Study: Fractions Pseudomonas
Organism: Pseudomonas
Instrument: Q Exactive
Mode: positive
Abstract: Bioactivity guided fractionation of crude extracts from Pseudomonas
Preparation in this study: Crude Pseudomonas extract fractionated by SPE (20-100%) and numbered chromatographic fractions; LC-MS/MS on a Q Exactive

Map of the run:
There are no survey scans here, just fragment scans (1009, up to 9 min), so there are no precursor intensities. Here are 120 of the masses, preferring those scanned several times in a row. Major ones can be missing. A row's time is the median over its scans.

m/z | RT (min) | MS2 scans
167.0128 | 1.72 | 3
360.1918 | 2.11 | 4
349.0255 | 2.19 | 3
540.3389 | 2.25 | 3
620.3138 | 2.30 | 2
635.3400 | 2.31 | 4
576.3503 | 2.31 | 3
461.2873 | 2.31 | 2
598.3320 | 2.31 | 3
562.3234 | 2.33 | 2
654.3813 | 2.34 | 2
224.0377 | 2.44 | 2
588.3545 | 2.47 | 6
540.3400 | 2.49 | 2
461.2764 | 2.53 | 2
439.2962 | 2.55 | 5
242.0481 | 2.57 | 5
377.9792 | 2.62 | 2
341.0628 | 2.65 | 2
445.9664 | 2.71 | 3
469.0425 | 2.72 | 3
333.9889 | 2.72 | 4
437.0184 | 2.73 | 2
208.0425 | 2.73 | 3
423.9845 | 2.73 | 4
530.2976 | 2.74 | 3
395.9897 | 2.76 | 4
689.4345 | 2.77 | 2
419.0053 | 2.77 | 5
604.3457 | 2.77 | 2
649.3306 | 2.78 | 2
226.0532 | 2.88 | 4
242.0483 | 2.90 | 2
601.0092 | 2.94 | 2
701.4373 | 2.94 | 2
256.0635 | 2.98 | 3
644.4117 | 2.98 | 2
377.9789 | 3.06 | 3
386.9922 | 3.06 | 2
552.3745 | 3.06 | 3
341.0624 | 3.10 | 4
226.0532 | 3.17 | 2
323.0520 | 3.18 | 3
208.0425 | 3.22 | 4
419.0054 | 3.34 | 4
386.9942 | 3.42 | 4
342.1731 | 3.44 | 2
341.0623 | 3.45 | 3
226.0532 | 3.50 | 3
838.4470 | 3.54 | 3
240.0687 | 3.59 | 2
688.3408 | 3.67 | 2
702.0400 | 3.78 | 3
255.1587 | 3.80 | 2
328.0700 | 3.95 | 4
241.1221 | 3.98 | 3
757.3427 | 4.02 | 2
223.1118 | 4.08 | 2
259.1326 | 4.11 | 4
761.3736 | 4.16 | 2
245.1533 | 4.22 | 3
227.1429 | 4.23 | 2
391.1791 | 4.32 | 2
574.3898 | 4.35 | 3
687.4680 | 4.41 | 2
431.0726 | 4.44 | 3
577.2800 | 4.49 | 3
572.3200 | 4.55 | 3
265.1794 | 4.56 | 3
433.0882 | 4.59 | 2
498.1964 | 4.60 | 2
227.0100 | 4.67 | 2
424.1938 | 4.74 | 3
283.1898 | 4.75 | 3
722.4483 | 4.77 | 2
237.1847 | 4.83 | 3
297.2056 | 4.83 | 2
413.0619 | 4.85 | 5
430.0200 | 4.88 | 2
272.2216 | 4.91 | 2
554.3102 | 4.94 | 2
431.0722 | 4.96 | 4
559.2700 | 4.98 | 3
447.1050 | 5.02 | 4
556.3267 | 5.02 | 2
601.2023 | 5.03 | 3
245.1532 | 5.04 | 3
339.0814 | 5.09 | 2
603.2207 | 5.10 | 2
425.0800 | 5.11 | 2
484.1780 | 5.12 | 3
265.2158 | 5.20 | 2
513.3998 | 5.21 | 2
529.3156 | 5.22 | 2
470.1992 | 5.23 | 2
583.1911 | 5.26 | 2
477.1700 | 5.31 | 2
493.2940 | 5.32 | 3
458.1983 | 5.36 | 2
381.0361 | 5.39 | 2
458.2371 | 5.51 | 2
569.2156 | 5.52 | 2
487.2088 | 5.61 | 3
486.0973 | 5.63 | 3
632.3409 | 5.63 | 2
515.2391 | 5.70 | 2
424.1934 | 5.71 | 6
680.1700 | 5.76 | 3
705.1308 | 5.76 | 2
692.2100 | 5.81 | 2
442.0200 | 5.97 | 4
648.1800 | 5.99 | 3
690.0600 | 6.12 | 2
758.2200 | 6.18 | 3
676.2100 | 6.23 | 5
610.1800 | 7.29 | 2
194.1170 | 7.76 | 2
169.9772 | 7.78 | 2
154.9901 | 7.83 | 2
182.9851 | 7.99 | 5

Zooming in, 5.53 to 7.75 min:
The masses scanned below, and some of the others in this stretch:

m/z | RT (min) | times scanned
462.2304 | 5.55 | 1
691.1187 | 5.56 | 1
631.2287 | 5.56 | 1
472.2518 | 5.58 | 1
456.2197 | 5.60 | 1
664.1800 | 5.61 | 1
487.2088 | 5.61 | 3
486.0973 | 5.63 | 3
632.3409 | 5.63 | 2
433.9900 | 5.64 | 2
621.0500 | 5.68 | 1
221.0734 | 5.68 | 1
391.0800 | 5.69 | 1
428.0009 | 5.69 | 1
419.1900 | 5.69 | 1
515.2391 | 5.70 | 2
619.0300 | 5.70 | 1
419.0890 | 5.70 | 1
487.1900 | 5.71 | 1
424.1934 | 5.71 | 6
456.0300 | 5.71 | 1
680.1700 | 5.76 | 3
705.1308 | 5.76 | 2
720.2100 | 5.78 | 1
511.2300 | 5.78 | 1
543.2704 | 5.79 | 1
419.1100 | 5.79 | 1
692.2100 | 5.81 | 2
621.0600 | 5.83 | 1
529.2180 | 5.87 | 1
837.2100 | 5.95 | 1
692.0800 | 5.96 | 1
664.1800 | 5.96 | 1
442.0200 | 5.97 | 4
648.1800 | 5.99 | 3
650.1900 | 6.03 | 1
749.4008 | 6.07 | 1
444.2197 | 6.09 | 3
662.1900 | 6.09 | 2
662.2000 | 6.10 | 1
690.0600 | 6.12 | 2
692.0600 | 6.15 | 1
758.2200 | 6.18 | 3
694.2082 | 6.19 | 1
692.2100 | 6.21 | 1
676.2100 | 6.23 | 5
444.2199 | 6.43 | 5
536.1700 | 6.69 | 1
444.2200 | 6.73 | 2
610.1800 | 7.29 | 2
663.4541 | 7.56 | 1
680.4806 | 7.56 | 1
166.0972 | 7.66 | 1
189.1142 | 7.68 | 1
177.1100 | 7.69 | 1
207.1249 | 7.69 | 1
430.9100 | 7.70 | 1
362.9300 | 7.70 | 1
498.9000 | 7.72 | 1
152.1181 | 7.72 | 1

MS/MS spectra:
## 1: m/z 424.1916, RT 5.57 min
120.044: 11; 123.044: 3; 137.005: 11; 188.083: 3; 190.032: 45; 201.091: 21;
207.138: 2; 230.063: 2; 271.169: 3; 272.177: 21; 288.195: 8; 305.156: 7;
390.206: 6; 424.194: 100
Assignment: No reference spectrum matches. Ranked ion formulas (unconfirmed): C20H30N3O5S+, score 0.10.

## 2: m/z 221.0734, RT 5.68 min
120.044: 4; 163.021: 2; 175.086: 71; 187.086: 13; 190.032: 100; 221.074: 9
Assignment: C11H13N2OS+; most likely C11H12N2OS as [M+H]+. No structure assigned.
Assigned peaks:
221.074: precursor
190.032: C10H8NOS+
187.086: C11H11N2O+
175.086: C10H11N2O+
120.044: C7H6NO+
Chance of each structure for C11H12N2OS [M+H]+:
CN1C(=O)c2ccccc2NC12CSC2 (in silico), p=0.14
not listed, p=0.86

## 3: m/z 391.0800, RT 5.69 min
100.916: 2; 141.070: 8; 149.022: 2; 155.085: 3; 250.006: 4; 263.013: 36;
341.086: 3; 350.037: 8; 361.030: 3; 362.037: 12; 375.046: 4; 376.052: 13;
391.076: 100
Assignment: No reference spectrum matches. No formula scored well. By mass alone: 155.085 C12H11+, 141.070 C11H9+.

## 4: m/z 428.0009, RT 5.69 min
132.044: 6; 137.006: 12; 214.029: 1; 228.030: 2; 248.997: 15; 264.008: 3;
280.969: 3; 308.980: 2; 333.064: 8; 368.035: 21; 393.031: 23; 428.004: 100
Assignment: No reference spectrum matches. Ranked ion formulas (unconfirmed): C20H12Cl2N3O2S+, score 0.09.

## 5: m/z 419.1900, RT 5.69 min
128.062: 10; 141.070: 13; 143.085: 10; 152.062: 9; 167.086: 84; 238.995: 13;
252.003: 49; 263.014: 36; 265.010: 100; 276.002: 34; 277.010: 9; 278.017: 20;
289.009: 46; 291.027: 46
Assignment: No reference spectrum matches. No formula scored well. By mass alone: 143.085 C11H11+, 141.070 C11H9+.

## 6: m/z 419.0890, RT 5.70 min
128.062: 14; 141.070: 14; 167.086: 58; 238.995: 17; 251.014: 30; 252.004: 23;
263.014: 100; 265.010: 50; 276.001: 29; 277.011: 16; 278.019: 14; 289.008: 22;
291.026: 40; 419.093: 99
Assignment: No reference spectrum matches. No formula scored well. By mass alone: 141.070 C11H9+.

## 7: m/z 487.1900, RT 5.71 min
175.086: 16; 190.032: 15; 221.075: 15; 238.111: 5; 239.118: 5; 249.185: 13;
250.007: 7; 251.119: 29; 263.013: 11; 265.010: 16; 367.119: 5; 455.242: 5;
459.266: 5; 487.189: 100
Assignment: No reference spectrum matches. Ranked ion formulas (unconfirmed): C25H31N2O6S+, score 0.22.

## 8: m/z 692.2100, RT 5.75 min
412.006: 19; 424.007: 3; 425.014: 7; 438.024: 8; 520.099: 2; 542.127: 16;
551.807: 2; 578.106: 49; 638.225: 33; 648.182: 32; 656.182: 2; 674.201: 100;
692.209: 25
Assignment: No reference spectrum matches. Ranked ion formulas (unconfirmed): C34H39KNO12+, score 0.42; C33H39ClNO13+, score 0.08. Neutral losses: H2O to 674.201.

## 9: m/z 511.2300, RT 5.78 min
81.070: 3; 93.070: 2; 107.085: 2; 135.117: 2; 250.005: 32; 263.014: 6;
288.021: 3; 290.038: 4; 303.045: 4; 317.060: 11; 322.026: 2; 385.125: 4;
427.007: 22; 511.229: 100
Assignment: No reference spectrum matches. No formula scored well. By mass alone: 135.117 C10H15+, 107.085 C8H11+, 93.070 C7H9+, 81.070 C6H9+.

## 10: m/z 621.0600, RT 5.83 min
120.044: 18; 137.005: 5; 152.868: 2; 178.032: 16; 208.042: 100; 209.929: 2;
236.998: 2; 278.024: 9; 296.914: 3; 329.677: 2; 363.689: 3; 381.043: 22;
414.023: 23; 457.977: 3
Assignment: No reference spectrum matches. Ranked ion formulas (unconfirmed): C27H22N2NaO10S2+, score 0.10.

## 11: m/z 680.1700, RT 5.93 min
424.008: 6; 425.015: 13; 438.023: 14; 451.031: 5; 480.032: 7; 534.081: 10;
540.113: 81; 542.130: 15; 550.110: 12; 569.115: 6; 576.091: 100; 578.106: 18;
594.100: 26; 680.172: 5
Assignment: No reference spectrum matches. Ranked ion formulas (unconfirmed): C30H35NO15P+, score 0.14.

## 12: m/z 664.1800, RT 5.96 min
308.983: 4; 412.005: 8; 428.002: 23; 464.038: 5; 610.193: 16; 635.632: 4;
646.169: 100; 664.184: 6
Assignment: Ion C24H29F3N7O12+; neutral C24H28F3N7O12, RDBE 13; structure open.
Assigned peaks:
664.184: precursor
646.169: C24H27F3N7O11+
610.193: C24H29FN7O11+

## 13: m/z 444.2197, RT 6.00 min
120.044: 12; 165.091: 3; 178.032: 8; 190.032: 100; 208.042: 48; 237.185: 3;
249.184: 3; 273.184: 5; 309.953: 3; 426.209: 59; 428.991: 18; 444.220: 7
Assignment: C25H34NO4S+; most likely C25H33NO4S as [M+H]+. No structure assigned.
Assigned peaks:
444.220: precursor
426.209: C25H32NO3S+
273.184: C18H25O2+
208.042: C10H10NO2S+
190.032: C10H8NOS+
178.032: C9H8NOS+
120.044: C7H6NO+

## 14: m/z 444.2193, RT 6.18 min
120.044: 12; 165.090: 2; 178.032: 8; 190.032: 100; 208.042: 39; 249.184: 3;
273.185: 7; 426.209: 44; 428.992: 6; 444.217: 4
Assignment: C25H34NO4S+; most likely C25H33NO4S as [M+H]+. No structure assigned.
Assigned peaks:
444.217: precursor
426.209: C25H32NO3S+
273.185: C18H25O2+
208.042: C10H10NO2S+
190.032: C10H8NOS+
178.032: C9H8NOS+
120.044: C7H6NO+

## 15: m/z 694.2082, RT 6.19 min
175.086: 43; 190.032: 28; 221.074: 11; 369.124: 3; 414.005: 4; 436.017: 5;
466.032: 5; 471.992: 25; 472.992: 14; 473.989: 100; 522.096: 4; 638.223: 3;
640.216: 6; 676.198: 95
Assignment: Best formula C31H30F2N9O6P as [M+H]+; not identified further.
Assigned peaks:
676.198: C31H29F2N9O5P+
640.216: C31H31N9O5P+

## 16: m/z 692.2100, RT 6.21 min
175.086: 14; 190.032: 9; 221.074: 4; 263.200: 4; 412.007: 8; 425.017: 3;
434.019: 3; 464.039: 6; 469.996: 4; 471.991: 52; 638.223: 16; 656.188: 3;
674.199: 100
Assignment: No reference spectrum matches. No formula scored well. Neutral losses: H2O to 674.199.

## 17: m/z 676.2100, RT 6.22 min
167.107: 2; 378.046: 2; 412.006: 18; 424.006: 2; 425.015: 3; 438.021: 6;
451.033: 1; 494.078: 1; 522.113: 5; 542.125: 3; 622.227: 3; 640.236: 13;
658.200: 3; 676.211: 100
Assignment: C31H38ClF3NO10+ fits the precursor's mass; [M+H]+ of C31H37ClF3NO10. Structure not assigned.
Assigned peaks:
676.211: precursor
658.200: C31H36ClF3NO9+
640.236: C31H37F3NO10+
622.227: C31H35F3NO9+
542.125: C24H23F3NO10+
425.015: C17H12ClNO10+•
424.006: C17H11ClNO10+
412.006: C16H11ClNO10+
378.046: C16H12NO10+
167.107: C10H15O2+

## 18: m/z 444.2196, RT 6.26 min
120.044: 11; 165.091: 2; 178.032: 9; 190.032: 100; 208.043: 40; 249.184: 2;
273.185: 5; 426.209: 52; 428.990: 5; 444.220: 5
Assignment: C25H34NO4S+; most likely C25H33NO4S as [M+H]+. No structure assigned.
Assigned peaks:
444.220: precursor
426.209: C25H32NO3S+
273.185: C18H25O2+
208.043: C10H10NO2S+
190.032: C10H8NOS+
178.032: C9H8NOS+
120.044: C7H6NO+

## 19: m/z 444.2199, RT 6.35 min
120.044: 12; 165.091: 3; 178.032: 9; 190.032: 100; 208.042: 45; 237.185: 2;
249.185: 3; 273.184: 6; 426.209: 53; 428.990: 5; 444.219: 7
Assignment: C25H34NO4S+; most likely C25H33NO4S as [M+H]+. No structure assigned.
Assigned peaks:
444.219: precursor
426.209: C25H32NO3S+
273.184: C18H25O2+
208.042: C10H10NO2S+
190.032: C10H8NOS+
178.032: C9H8NOS+
120.044: C7H6NO+

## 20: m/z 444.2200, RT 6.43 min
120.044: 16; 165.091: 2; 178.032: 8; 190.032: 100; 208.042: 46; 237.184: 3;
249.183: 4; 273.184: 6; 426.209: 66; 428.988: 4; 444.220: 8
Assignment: C25H34NO4S+; most likely C25H33NO4S as [M+H]+. No structure assigned.
Assigned peaks:
444.220: precursor
426.209: C25H32NO3S+
273.184: C18H25O2+
208.042: C10H10NO2S+
190.032: C10H8NOS+
178.032: C9H8NOS+
120.044: C7H6NO+

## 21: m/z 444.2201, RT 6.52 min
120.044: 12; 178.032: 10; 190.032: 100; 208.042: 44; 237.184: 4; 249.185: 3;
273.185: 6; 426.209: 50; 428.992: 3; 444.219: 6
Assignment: C25H34NO4S+; most likely C25H33NO4S as [M+H]+. No structure assigned.
Assigned peaks:
444.219: precursor
426.209: C25H32NO3S+
273.185: C18H25O2+
208.042: C10H10NO2S+
190.032: C10H8NOS+
178.032: C9H8NOS+
120.044: C7H6NO+

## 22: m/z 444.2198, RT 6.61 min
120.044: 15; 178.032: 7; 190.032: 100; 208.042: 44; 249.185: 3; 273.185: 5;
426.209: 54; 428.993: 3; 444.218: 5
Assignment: C25H34NO4S+; most likely C25H33NO4S as [M+H]+. No structure assigned.
Assigned peaks:
444.218: precursor
426.209: C25H32NO3S+
273.185: C18H25O2+
208.042: C10H10NO2S+
190.032: C10H8NOS+
178.032: C9H8NOS+
120.044: C7H6NO+

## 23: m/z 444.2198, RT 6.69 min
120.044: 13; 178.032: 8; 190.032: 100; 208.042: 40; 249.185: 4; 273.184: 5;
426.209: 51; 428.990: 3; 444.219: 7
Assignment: C25H34NO4S+; most likely C25H33NO4S as [M+H]+. No structure assigned.
Assigned peaks:
444.219: precursor
426.209: C25H32NO3S+
273.184: C18H25O2+
208.042: C10H10NO2S+
190.032: C10H8NOS+
178.032: C9H8NOS+
120.044: C7H6NO+

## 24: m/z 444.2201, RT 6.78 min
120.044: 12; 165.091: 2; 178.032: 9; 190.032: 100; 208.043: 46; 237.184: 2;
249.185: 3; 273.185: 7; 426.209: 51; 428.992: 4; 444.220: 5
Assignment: C25H34NO4S+; most likely C25H33NO4S as [M+H]+. No structure assigned.
Assigned peaks:
444.220: precursor
426.209: C25H32NO3S+
273.185: C18H25O2+
208.043: C10H10NO2S+
190.032: C10H8NOS+
178.032: C9H8NOS+
120.044: C7H6NO+

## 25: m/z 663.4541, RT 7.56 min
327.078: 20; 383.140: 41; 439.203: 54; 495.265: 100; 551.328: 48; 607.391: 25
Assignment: Putatively Tris(2,4-di-tert-butylphenyl)phosphate (C42H63O4P, [M+H]+): CC(C)(C)c1ccc(OP(=O)(Oc2ccc(C(C)(C)C)cc2C(C)(C)C)Oc2ccc(C(C)(C)C)cc2C(C)(C)C)c(C(C)(C)C)c1. Class: Organic acids and derivatives / Organic phosphoric acids and derivatives.
Assigned peaks:
607.391: C38H56O4P+
551.328: C34H48O4P+
495.265: C30H40O4P+
439.203: C26H32O4P+
383.140: C22H24O4P+

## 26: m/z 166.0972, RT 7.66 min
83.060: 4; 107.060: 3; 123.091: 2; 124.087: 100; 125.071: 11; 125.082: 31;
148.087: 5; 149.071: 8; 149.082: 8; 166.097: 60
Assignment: The ion is C8H12N3O+.
Assigned peaks:
166.097: precursor
149.071: C8H9N2O+
148.087: C8H10N3+
125.071: C6H9N2O+
124.087: C6H10N3+
83.060: C4H7N2+

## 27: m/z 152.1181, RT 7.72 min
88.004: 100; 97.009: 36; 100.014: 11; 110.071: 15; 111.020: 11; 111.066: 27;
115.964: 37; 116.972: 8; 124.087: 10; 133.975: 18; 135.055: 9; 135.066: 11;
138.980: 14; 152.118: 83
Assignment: Tentative composition C8H14N3+. This spectrum alone may not be enough to confirm it. Some main peaks are unassigned, so the spectrum may be mixed.

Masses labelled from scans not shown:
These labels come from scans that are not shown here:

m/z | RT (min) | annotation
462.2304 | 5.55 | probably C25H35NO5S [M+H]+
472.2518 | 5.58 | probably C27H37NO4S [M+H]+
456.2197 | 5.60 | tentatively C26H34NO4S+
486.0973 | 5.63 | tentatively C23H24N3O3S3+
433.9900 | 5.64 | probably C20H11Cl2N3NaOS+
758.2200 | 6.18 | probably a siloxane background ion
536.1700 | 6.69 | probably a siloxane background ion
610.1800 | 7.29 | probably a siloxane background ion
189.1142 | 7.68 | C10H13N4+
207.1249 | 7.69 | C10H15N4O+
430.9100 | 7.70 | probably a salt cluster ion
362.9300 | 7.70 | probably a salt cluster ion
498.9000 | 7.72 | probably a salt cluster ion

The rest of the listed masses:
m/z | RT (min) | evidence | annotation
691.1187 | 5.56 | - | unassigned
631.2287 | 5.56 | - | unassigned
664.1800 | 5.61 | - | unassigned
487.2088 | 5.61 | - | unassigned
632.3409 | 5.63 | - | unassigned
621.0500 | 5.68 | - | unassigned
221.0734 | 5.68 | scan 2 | probably C11H12N2OS [M+H]+
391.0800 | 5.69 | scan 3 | unassigned
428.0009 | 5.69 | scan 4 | unassigned
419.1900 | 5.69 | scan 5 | unassigned
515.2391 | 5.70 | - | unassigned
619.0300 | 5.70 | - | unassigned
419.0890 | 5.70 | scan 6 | unassigned
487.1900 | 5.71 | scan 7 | unassigned
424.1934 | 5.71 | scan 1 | unassigned
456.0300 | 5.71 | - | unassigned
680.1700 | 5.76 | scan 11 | unassigned
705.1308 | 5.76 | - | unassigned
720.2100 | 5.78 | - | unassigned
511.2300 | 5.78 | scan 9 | unassigned
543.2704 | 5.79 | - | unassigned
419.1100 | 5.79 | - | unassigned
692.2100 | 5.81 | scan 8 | unassigned
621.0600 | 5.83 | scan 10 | unassigned
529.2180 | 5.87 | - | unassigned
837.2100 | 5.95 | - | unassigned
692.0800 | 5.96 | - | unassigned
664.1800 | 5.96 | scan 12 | C24H29F3N7O12+
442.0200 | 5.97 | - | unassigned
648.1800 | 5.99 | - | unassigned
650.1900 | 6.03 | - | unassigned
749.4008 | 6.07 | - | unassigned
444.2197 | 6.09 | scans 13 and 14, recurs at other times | probably C25H33NO4S [M+H]+ (perhaps background, or a peak's tail)
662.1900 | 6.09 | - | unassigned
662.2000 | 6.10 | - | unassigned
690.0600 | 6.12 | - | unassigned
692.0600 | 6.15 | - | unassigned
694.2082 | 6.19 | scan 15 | probably C31H30F2N9O6P [M+H]+
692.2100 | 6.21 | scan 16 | unassigned
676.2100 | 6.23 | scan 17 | probably C31H37ClF3NO10 [M+H]+
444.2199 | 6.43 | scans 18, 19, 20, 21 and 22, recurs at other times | probably C25H33NO4S [M+H]+ (perhaps background, or a peak's tail)
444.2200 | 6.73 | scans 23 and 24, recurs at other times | probably C25H33NO4S [M+H]+ (perhaps background, or a peak's tail)
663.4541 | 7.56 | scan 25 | putatively Tris(2,4-di-tert-butylphenyl)phosphate, C42H63O4P [M+H]+, usually a lab contaminant
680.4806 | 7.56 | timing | probably [M+NH4]+ of the molecule that gives 663.4541 (putatively Tris(2,4-di-tert-butylphenyl)phosphate), usually a lab contaminant
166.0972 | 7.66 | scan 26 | C8H12N3O+
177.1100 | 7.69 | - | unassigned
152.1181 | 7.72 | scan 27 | tentatively C8H14N3+ (the spectrum may be mixed)

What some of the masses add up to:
- At 7.56 min, 2 masses probably come from one molecule, putatively Tris(2,4-di-tert-butylphenyl)phosphate (C42H63O4P), usually a lab contaminant: 663.4541 [M+H]+ and 680.4806 [M+NH4]+.